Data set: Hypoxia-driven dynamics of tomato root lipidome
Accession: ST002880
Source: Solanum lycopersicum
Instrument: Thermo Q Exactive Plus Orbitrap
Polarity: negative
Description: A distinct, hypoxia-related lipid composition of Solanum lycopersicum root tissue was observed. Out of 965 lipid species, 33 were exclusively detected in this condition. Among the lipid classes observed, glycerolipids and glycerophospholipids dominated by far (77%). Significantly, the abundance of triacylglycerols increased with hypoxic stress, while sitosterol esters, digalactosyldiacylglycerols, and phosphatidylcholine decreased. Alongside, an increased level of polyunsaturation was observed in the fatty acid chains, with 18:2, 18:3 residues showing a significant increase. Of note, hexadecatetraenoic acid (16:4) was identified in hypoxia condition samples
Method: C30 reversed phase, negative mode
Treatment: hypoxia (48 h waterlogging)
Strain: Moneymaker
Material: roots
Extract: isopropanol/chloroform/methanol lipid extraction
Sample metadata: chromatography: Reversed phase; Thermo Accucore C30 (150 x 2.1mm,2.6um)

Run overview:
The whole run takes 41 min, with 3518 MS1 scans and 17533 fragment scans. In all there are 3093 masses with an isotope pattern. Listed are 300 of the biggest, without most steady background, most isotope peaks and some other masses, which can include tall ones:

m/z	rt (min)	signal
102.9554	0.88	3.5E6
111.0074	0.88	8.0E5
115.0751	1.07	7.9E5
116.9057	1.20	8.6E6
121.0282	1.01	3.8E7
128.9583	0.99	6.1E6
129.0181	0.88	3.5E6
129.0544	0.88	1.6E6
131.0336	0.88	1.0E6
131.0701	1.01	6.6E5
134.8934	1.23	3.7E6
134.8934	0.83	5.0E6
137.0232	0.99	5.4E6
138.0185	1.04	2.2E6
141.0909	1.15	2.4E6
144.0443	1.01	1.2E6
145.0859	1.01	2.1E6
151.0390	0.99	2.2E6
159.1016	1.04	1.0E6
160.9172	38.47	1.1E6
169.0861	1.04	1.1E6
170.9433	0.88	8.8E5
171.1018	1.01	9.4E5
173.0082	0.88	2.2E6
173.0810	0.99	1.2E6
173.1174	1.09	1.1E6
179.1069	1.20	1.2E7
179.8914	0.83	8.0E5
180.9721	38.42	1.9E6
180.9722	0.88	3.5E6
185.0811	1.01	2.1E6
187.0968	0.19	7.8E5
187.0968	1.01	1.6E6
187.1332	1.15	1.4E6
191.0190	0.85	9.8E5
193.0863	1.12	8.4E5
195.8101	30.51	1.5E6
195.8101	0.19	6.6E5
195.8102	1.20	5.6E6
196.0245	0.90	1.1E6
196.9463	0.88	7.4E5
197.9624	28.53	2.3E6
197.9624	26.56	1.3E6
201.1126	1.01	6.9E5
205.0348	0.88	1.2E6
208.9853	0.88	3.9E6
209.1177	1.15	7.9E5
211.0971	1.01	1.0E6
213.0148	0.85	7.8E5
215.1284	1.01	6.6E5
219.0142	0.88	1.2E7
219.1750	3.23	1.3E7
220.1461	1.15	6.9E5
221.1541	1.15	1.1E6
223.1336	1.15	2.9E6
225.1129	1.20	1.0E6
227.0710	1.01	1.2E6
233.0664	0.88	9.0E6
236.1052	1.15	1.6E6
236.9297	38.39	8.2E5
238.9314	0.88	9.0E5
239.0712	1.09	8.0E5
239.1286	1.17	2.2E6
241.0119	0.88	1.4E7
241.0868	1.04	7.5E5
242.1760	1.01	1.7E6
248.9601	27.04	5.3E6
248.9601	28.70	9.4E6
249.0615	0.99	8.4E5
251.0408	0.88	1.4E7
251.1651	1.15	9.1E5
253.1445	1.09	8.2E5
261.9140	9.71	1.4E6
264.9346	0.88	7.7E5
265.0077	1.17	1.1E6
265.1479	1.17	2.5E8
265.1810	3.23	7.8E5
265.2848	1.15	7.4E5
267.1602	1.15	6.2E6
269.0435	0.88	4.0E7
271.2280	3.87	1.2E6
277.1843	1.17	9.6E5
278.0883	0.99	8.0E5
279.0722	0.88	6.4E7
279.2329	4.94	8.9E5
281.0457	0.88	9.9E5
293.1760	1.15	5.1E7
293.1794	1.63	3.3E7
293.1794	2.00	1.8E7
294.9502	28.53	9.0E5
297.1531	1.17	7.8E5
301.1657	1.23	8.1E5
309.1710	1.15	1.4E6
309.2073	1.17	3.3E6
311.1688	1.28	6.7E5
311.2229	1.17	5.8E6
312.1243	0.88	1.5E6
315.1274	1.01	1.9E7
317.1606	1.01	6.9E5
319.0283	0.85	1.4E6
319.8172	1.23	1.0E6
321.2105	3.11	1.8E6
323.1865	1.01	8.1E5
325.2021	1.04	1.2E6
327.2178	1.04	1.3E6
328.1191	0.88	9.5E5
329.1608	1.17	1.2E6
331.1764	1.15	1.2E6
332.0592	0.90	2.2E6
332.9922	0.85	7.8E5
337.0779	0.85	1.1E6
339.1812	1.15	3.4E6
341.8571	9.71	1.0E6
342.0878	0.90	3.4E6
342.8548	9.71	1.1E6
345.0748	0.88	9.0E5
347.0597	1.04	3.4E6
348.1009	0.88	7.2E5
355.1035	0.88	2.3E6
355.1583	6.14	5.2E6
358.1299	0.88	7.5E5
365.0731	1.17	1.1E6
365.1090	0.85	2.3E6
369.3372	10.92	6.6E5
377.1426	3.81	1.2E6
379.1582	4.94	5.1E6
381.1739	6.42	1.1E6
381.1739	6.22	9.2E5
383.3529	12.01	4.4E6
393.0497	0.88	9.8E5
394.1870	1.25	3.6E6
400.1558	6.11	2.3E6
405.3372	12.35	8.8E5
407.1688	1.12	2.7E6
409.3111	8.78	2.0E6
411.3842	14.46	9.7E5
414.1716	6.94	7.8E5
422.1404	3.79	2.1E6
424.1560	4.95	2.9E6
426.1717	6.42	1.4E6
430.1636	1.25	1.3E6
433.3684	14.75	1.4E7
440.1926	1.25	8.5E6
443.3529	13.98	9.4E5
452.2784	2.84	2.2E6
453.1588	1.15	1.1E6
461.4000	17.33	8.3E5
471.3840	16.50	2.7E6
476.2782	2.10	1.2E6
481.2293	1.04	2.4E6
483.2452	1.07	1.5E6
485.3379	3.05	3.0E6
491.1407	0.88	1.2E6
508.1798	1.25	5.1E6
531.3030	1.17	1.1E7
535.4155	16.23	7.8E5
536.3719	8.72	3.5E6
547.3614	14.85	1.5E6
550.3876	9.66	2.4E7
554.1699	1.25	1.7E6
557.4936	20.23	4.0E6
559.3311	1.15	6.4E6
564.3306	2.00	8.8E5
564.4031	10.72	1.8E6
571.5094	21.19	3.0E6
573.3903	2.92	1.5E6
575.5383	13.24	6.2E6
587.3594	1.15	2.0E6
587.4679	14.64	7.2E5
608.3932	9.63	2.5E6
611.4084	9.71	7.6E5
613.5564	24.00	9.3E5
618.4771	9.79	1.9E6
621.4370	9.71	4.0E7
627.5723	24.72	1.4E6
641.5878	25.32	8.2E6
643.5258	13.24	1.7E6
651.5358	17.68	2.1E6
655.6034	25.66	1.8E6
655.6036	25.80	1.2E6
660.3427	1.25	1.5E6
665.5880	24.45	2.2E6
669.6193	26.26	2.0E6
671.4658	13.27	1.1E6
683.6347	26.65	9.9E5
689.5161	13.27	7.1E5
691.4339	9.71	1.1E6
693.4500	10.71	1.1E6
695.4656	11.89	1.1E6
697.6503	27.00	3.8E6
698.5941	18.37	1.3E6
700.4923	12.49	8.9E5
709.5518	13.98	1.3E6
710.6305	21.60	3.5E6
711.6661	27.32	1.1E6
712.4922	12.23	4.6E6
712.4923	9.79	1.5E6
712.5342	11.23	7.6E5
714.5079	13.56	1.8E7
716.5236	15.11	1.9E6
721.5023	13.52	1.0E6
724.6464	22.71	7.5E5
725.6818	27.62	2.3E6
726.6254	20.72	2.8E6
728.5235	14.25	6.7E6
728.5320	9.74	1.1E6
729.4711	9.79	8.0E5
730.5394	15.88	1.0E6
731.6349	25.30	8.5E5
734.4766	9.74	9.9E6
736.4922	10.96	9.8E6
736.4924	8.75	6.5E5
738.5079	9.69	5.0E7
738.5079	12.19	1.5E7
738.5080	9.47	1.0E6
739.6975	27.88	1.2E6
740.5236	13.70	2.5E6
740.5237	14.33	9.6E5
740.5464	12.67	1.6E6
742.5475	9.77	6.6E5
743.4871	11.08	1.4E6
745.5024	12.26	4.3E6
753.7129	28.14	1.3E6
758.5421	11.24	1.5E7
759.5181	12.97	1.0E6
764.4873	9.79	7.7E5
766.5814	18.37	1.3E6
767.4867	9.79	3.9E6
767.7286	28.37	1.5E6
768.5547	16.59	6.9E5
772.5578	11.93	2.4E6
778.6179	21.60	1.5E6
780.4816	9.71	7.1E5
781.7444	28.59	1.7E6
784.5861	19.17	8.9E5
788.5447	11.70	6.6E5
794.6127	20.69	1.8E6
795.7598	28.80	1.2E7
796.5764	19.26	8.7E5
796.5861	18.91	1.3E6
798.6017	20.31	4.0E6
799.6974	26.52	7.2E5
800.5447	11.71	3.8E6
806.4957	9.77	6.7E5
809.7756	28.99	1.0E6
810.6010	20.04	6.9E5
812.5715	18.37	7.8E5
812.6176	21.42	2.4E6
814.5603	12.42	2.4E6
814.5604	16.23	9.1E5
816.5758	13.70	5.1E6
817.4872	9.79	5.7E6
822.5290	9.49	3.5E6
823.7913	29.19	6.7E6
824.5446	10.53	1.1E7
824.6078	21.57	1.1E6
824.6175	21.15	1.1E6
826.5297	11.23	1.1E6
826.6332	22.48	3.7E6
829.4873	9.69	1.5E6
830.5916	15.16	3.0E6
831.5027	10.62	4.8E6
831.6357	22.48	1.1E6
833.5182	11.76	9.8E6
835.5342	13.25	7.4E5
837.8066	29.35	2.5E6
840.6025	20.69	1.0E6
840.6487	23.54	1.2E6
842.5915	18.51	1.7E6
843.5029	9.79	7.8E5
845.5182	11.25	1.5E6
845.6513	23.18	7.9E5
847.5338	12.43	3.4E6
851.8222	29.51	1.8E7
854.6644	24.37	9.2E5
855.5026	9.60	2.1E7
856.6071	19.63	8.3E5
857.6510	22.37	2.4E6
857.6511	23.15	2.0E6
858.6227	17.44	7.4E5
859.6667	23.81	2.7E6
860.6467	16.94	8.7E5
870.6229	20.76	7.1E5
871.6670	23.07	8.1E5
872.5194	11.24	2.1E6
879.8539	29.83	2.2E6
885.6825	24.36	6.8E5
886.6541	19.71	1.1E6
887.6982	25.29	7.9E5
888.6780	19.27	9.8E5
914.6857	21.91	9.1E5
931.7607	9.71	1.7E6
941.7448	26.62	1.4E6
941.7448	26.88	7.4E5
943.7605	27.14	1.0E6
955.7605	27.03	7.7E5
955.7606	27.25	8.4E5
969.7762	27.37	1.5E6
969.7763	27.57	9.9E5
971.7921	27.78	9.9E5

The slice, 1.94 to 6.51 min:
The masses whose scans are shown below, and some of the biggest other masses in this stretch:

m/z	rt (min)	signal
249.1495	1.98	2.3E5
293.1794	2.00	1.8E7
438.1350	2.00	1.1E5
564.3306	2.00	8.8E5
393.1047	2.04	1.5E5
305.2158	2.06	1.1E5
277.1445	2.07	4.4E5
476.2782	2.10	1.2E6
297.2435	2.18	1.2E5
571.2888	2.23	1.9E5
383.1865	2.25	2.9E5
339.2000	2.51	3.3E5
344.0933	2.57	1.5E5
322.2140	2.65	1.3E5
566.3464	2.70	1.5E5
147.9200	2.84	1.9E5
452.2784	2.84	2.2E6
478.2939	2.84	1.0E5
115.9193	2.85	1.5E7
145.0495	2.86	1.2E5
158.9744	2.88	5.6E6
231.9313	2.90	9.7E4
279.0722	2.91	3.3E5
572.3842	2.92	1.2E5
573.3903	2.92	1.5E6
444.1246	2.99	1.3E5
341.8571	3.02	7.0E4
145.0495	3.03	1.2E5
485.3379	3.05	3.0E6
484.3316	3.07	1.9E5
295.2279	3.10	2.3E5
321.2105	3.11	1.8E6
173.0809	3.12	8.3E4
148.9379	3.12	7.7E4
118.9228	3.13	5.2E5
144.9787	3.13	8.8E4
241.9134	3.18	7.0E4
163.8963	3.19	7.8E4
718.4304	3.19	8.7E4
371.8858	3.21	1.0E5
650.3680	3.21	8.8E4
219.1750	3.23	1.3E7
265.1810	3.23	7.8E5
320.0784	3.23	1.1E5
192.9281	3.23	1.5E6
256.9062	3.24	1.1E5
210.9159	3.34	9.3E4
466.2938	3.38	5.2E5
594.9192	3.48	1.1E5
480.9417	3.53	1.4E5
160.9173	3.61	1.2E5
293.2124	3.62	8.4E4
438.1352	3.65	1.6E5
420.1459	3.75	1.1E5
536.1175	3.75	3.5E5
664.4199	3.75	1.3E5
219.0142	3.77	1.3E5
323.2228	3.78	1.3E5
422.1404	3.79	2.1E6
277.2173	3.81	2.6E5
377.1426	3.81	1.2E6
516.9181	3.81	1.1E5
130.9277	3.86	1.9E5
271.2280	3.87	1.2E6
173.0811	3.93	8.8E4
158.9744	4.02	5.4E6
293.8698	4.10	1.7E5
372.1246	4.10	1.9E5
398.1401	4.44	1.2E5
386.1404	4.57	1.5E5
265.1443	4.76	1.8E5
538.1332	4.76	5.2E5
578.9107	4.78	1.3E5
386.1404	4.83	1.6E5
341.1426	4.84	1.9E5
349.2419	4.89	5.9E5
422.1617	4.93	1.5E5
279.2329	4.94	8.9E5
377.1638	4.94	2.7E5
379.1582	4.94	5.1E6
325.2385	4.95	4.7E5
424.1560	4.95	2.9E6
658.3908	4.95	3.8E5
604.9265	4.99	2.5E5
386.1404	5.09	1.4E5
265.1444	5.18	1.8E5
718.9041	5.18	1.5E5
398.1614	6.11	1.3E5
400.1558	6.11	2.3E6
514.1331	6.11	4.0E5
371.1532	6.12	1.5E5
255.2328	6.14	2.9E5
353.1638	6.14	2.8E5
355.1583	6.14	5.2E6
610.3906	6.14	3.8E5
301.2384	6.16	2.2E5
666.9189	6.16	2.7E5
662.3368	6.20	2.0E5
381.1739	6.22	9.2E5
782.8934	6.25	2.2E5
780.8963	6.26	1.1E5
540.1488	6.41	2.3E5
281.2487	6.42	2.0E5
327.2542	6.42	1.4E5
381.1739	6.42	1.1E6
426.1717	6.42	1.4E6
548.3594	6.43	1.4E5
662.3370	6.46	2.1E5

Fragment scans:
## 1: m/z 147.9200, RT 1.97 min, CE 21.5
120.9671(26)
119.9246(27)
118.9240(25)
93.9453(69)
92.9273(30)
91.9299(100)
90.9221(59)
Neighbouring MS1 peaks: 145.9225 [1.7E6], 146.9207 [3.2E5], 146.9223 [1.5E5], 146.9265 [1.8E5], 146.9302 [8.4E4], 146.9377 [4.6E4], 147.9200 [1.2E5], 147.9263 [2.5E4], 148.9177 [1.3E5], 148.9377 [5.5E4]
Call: Likely inorganic or metal-containing ion. Confidence 0.80.

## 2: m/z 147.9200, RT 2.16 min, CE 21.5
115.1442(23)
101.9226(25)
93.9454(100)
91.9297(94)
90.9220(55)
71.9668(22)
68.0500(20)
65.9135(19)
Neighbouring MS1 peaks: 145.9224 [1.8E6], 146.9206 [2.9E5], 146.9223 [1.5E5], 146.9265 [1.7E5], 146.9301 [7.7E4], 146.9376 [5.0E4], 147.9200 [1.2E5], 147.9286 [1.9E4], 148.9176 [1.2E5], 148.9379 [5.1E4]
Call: Likely inorganic or metal-containing ion. Confidence 0.80.

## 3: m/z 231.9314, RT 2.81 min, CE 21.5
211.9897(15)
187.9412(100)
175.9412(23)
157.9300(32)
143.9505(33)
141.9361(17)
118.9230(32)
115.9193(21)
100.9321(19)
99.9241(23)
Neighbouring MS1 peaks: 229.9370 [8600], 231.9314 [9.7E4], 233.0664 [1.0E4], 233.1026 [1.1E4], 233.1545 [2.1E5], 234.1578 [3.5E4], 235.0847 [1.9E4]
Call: Likely inorganic or metal-containing ion. Confidence 0.80.

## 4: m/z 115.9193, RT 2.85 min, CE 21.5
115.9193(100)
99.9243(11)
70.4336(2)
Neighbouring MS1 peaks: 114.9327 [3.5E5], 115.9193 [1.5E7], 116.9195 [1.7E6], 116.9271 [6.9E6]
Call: Likely inorganic or metal-containing ion. This scan alone may not settle the call. Confidence 0.78.

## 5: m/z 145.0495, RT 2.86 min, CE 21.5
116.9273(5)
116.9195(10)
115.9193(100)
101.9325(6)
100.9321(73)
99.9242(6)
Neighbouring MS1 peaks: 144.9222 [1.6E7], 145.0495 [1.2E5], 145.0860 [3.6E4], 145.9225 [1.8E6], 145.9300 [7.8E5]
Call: Likely inorganic or metal-containing ion. Confidence 0.80. The spectrum may be mixed.

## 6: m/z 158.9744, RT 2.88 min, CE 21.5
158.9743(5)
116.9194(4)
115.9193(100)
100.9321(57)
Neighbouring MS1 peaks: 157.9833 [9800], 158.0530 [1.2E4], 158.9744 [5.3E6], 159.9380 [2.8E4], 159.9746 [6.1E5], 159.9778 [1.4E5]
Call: Likely inorganic or metal-containing ion. Confidence 0.80.

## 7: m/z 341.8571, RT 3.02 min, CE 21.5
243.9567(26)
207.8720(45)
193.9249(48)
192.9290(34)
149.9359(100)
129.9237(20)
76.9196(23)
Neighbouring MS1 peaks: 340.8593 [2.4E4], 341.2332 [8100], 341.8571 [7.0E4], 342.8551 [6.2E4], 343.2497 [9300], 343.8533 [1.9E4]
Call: Likely inorganic or metal-containing ion. Confidence 0.80.

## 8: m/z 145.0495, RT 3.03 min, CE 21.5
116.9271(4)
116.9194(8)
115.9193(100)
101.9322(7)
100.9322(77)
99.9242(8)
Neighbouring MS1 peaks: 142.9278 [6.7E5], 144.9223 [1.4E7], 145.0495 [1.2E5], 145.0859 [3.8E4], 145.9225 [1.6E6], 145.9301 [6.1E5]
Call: Likely inorganic or metal-containing ion. Confidence 0.80. The spectrum may be mixed.

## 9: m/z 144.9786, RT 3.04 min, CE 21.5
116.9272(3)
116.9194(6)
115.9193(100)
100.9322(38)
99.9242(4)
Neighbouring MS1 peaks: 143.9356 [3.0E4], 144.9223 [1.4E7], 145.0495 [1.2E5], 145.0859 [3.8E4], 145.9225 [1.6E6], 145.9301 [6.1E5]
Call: Likely inorganic or metal-containing ion. Confidence 0.80. The spectrum may be mixed.

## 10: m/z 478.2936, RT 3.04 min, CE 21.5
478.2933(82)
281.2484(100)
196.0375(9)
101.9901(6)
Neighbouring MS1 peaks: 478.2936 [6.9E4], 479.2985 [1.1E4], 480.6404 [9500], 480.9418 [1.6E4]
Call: Likely formula C23H46NO7P ([M-H]-, ion C23H45NO7P-). Confidence 0.81. Class: Glycerophospholipids.
Assigned peaks: 478.2933 C23H45NO7P- precursor; 281.2484 C18H33O2-; 196.0375 C5H11NO5P-

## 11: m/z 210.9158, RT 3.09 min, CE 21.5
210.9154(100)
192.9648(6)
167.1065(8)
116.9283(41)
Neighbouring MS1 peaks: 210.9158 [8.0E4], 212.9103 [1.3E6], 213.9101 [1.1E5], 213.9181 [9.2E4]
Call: Likely inorganic or metal-containing ion. This scan alone may not settle the call. Confidence 0.78.

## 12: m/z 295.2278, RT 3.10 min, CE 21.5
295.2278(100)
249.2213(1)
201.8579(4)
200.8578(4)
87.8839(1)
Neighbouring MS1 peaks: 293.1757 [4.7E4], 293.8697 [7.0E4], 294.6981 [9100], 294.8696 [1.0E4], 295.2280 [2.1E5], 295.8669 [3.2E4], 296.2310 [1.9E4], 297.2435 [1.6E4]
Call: Tentative composition C18H31O3-.

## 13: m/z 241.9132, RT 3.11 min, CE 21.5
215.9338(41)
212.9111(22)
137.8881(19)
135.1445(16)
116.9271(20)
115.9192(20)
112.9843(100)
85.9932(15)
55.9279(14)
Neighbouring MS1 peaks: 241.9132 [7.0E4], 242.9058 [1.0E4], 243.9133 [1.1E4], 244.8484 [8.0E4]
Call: Likely inorganic or metal-containing ion. Confidence 0.80.

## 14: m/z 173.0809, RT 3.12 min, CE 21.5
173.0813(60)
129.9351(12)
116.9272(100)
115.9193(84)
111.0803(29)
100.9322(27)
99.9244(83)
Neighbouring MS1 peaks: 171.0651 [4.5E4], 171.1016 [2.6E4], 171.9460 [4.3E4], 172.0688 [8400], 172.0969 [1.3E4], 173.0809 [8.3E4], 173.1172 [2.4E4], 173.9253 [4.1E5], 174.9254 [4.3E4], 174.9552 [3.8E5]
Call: Likely inorganic or metal-containing ion. Confidence 0.80.

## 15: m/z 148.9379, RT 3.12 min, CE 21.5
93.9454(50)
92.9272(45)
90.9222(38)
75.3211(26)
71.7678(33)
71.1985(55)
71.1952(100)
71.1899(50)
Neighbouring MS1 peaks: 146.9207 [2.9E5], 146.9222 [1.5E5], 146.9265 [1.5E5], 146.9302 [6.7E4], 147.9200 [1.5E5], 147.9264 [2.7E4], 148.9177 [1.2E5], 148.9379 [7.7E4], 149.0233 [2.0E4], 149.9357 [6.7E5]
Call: Likely inorganic or metal-containing ion. This scan alone may not settle the call. Confidence 0.78. The spectrum may be mixed.

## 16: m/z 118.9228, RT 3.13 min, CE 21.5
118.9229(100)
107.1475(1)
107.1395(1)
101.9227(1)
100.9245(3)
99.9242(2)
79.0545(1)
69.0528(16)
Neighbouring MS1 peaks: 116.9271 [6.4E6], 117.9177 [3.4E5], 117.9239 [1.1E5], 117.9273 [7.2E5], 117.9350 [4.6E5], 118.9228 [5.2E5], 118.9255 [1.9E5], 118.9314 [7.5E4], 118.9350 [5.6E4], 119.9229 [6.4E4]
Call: Likely inorganic or metal-containing ion. This scan alone may not settle the call. Confidence 0.78.

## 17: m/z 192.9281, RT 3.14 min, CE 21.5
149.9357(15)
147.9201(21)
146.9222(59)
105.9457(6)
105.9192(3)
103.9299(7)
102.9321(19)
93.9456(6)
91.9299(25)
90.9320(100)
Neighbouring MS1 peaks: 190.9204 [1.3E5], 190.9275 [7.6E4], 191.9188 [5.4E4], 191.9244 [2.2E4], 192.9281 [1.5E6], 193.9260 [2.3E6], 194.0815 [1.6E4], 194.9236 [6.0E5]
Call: Likely inorganic or metal-containing ion. Confidence 0.80.

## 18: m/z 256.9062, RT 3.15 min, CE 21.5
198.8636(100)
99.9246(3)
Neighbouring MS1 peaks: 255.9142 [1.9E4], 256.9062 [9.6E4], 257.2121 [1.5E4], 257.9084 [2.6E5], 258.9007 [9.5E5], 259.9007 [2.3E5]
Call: Likely inorganic or metal-containing ion. Confidence 0.65.

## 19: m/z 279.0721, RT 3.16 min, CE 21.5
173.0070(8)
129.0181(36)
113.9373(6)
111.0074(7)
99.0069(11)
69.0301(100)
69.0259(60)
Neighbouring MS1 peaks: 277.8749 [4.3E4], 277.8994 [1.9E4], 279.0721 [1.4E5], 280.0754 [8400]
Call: Tentative composition C10H15O9-. This scan alone may not settle the call. Some main peaks are unassigned, so the spectrum may be mixed.

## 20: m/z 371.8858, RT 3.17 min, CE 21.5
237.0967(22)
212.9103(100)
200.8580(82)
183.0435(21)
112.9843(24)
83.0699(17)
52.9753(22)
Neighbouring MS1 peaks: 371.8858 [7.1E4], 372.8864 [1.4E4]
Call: Likely inorganic or metal-containing ion. Confidence 0.80.

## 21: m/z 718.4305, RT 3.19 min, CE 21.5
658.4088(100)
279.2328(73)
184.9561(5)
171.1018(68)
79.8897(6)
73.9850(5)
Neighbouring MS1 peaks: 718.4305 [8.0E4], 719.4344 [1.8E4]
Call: Tentative composition C36H65NO11P-.
Assigned peaks: 658.4088 C34H61NO9P- (loss of C2H4O2); 279.2328 C18H31O2-; 171.1018 C9H15O3-

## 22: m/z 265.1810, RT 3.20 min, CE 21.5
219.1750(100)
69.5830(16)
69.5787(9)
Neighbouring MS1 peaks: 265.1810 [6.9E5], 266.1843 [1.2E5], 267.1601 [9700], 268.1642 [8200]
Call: Ion formula C16H25O3-; adduct and structure open. This scan alone may not settle the call. Confidence 0.97.
Assigned peaks: 219.1750 C15H23O- (loss of CH2O2)

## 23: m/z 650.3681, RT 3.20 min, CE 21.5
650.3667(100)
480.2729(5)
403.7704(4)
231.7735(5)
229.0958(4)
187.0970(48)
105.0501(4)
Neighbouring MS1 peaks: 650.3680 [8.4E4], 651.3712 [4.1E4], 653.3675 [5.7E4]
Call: Formula candidates: C31H57NO11P- 0.34. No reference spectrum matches.

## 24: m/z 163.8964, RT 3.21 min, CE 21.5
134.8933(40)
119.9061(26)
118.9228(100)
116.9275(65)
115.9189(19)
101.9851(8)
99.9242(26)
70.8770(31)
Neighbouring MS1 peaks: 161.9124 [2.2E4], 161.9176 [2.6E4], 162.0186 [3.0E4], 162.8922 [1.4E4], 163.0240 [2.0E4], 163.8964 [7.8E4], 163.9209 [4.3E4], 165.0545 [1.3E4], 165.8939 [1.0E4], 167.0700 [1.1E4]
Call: Likely inorganic or metal-containing ion. Confidence 0.80.

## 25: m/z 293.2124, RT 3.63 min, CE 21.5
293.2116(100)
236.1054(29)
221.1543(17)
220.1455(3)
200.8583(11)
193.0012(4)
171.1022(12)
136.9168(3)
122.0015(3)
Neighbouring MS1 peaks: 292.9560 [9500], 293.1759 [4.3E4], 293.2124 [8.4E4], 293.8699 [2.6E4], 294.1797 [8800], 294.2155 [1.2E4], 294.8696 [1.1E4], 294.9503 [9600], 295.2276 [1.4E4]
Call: Tentative composition C18H29O3-. This spectrum alone may not be enough to confirm it.

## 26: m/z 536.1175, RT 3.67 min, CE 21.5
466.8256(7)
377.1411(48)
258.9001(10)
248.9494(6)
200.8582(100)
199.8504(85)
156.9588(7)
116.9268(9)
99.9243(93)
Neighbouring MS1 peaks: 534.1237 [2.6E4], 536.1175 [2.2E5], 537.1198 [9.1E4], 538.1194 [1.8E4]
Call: Likely inorganic or metal-containing ion. Confidence 0.80.

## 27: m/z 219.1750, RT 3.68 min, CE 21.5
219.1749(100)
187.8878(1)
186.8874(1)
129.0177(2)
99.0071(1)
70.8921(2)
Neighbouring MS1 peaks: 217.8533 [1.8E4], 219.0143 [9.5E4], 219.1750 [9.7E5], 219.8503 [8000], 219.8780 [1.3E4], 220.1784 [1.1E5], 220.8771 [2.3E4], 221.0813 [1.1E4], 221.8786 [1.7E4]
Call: Tentative composition C15H23O-. This scan alone may not settle the call.

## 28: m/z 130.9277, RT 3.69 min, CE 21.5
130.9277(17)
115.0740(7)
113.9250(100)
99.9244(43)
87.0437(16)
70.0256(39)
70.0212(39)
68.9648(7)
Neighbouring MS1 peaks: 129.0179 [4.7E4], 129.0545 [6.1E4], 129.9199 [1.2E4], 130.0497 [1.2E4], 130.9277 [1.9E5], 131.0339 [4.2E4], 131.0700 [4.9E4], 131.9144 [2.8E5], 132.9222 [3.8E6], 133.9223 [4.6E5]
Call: Likely inorganic or metal-containing ion. Confidence 0.80.

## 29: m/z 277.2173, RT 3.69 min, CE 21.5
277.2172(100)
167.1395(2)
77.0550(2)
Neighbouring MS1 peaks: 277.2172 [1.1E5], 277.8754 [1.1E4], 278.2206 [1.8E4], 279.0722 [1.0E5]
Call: Tentative composition C18H29O2-. This ion alone may not settle the call.

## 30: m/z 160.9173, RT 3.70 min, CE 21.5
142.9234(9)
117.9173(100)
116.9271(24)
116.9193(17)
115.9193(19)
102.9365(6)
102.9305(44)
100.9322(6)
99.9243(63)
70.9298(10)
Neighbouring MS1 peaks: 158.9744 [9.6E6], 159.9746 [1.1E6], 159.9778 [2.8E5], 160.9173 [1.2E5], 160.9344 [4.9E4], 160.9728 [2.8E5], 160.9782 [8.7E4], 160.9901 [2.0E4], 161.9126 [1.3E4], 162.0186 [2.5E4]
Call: Likely inorganic or metal-containing ion. Confidence 0.80. The spectrum may be mixed.

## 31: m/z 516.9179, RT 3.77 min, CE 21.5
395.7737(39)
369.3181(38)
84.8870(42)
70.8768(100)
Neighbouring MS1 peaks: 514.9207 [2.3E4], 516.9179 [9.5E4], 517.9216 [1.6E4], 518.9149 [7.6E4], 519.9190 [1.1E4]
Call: Likely inorganic or metal-containing ion. Confidence 0.65.

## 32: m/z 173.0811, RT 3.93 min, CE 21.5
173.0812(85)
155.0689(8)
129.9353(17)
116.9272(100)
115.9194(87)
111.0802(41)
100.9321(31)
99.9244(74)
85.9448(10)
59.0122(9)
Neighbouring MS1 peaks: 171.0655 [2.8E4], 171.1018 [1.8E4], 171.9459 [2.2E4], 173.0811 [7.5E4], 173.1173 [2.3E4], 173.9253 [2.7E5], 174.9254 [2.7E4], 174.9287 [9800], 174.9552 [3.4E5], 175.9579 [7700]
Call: Likely inorganic or metal-containing ion. Confidence 0.80.

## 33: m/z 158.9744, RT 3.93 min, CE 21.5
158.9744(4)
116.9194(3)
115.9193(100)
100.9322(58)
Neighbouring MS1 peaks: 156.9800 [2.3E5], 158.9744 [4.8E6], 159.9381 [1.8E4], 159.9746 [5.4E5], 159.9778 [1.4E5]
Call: Likely inorganic or metal-containing ion. Confidence 0.80.

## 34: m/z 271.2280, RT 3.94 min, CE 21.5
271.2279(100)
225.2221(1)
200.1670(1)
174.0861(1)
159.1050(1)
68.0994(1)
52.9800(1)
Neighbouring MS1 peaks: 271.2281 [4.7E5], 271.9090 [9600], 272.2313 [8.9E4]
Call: Tentative composition C16H31O3-.

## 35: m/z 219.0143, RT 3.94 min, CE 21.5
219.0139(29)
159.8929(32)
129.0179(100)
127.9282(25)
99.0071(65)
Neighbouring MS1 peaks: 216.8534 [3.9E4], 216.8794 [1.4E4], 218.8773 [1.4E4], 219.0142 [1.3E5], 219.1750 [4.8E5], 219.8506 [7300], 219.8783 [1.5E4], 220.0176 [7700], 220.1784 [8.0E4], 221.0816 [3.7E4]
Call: Tentative composition C7H7O8-. This scan alone may not settle the call. The spectrum may be mixed.

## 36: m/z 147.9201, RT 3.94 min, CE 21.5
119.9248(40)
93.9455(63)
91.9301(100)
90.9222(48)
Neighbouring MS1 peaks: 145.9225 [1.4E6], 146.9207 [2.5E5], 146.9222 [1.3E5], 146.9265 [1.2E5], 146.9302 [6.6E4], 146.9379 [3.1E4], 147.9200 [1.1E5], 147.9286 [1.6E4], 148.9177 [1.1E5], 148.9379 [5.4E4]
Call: Likely inorganic or metal-containing ion. Confidence 0.80.

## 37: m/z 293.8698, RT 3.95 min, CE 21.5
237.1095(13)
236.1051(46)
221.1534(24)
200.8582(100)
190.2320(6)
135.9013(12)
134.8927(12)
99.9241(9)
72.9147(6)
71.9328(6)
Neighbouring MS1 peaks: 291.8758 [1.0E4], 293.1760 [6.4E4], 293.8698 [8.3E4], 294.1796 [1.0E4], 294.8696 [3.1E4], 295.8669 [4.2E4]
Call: Likely inorganic or metal-containing ion. Confidence 0.80.

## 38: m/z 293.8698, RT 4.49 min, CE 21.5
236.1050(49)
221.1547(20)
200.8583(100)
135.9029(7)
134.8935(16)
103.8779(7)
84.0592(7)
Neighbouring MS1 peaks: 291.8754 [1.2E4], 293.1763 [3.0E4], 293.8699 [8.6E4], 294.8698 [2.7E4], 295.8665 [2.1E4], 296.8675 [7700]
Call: Likely inorganic or metal-containing ion. Confidence 0.80.

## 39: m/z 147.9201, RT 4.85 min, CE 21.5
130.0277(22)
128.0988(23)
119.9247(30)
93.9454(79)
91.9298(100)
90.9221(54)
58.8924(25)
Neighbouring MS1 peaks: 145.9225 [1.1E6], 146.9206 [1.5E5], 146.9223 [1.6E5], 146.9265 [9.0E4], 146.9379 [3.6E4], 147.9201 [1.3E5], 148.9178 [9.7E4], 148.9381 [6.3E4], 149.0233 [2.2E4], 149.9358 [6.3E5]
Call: Likely inorganic or metal-containing ion. Confidence 0.80.

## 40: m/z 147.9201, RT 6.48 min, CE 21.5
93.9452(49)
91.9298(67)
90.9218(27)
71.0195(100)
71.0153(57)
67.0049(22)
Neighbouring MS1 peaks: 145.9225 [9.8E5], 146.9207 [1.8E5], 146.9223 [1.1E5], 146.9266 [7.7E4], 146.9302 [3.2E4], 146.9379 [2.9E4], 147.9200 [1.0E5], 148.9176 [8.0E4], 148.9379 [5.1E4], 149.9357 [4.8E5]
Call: Likely inorganic or metal-containing ion. This scan alone may not settle the call. Confidence 0.78.

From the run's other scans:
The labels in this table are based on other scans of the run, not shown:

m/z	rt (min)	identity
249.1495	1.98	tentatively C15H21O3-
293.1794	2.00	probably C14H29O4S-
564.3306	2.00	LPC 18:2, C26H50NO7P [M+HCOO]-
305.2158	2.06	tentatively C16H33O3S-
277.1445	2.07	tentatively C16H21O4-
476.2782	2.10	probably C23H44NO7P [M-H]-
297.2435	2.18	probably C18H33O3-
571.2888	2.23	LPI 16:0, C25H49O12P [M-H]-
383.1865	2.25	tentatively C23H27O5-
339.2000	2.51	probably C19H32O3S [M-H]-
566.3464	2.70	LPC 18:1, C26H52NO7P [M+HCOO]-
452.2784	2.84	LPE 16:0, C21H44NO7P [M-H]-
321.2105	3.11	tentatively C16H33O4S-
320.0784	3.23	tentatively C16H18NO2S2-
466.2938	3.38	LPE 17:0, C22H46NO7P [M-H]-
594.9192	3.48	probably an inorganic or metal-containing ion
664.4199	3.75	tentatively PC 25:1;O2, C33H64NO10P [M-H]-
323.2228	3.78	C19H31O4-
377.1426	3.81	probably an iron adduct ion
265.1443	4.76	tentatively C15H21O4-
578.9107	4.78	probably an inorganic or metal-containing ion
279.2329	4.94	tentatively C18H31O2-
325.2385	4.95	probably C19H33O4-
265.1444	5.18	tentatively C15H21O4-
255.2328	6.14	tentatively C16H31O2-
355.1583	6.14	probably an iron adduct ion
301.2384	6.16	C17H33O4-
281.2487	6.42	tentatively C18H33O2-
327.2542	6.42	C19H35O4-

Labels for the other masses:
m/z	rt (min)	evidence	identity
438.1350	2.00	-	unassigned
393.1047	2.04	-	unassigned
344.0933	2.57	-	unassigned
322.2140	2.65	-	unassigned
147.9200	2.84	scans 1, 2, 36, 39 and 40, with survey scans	probably an isotope peak of 144.9222
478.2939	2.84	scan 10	probably C23H46NO7P [M-H]-
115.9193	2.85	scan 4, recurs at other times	probably an inorganic or metal-containing ion (perhaps background, or a peak's tail)
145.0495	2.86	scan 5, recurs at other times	probably an inorganic or metal-containing ion (perhaps background, or a peak's tail)
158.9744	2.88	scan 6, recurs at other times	probably an inorganic or metal-containing ion (perhaps background, or a peak's tail)
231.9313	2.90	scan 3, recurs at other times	probably an inorganic or metal-containing ion (perhaps background, or a peak's tail)
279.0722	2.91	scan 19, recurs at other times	tentatively C10H15O9- (the spectrum may be mixed) (perhaps background, or a peak's tail)
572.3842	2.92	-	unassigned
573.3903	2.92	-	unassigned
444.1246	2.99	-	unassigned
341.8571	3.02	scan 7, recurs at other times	probably an inorganic or metal-containing ion (perhaps background, or a peak's tail)
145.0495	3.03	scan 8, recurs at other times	probably an inorganic or metal-containing ion (perhaps background, or a peak's tail)
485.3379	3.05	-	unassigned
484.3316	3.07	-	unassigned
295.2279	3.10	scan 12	tentatively C18H31O3-
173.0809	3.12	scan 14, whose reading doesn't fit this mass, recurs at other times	unassigned (perhaps background, or a peak's tail)
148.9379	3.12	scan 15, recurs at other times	probably an inorganic or metal-containing ion (perhaps background, or a peak's tail)
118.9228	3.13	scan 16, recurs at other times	probably an inorganic or metal-containing ion (perhaps background, or a peak's tail)
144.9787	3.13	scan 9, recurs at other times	probably an inorganic or metal-containing ion (perhaps background, or a peak's tail)
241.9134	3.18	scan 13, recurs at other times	probably an inorganic or metal-containing ion (perhaps background, or a peak's tail)
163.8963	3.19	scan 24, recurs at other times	probably an inorganic or metal-containing ion (perhaps background, or a peak's tail)
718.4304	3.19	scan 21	tentatively C36H65NO11P-
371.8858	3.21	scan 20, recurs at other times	probably an inorganic or metal-containing ion (perhaps background, or a peak's tail)
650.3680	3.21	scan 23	unassigned
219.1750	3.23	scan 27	tentatively C15H23O-
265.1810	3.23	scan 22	probably C16H25O3-
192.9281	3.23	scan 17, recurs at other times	probably an inorganic or metal-containing ion (perhaps background, or a peak's tail)
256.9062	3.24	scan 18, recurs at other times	probably an inorganic or metal-containing ion (perhaps background, or a peak's tail)
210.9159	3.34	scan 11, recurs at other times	probably an inorganic or metal-containing ion (perhaps background, or a peak's tail)
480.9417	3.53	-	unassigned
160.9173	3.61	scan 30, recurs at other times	probably an inorganic or metal-containing ion (perhaps background, or a peak's tail)
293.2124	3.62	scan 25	tentatively C18H29O3-
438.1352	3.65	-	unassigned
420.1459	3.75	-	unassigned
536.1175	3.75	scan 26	probably an inorganic or metal-containing ion
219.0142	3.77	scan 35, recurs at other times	tentatively C7H7O8- (the spectrum may be mixed) (perhaps background, or a peak's tail)
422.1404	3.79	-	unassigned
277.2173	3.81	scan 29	tentatively C18H29O2-
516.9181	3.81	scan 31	probably an inorganic or metal-containing ion
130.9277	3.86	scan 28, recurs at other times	probably an inorganic or metal-containing ion (perhaps background, or a peak's tail)
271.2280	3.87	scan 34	tentatively C16H31O3-
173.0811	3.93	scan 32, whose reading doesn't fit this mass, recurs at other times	unassigned (perhaps background, or a peak's tail)
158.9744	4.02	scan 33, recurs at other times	probably an inorganic or metal-containing ion (perhaps background, or a peak's tail)
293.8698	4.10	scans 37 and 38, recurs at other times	probably an inorganic or metal-containing ion (perhaps background, or a peak's tail)
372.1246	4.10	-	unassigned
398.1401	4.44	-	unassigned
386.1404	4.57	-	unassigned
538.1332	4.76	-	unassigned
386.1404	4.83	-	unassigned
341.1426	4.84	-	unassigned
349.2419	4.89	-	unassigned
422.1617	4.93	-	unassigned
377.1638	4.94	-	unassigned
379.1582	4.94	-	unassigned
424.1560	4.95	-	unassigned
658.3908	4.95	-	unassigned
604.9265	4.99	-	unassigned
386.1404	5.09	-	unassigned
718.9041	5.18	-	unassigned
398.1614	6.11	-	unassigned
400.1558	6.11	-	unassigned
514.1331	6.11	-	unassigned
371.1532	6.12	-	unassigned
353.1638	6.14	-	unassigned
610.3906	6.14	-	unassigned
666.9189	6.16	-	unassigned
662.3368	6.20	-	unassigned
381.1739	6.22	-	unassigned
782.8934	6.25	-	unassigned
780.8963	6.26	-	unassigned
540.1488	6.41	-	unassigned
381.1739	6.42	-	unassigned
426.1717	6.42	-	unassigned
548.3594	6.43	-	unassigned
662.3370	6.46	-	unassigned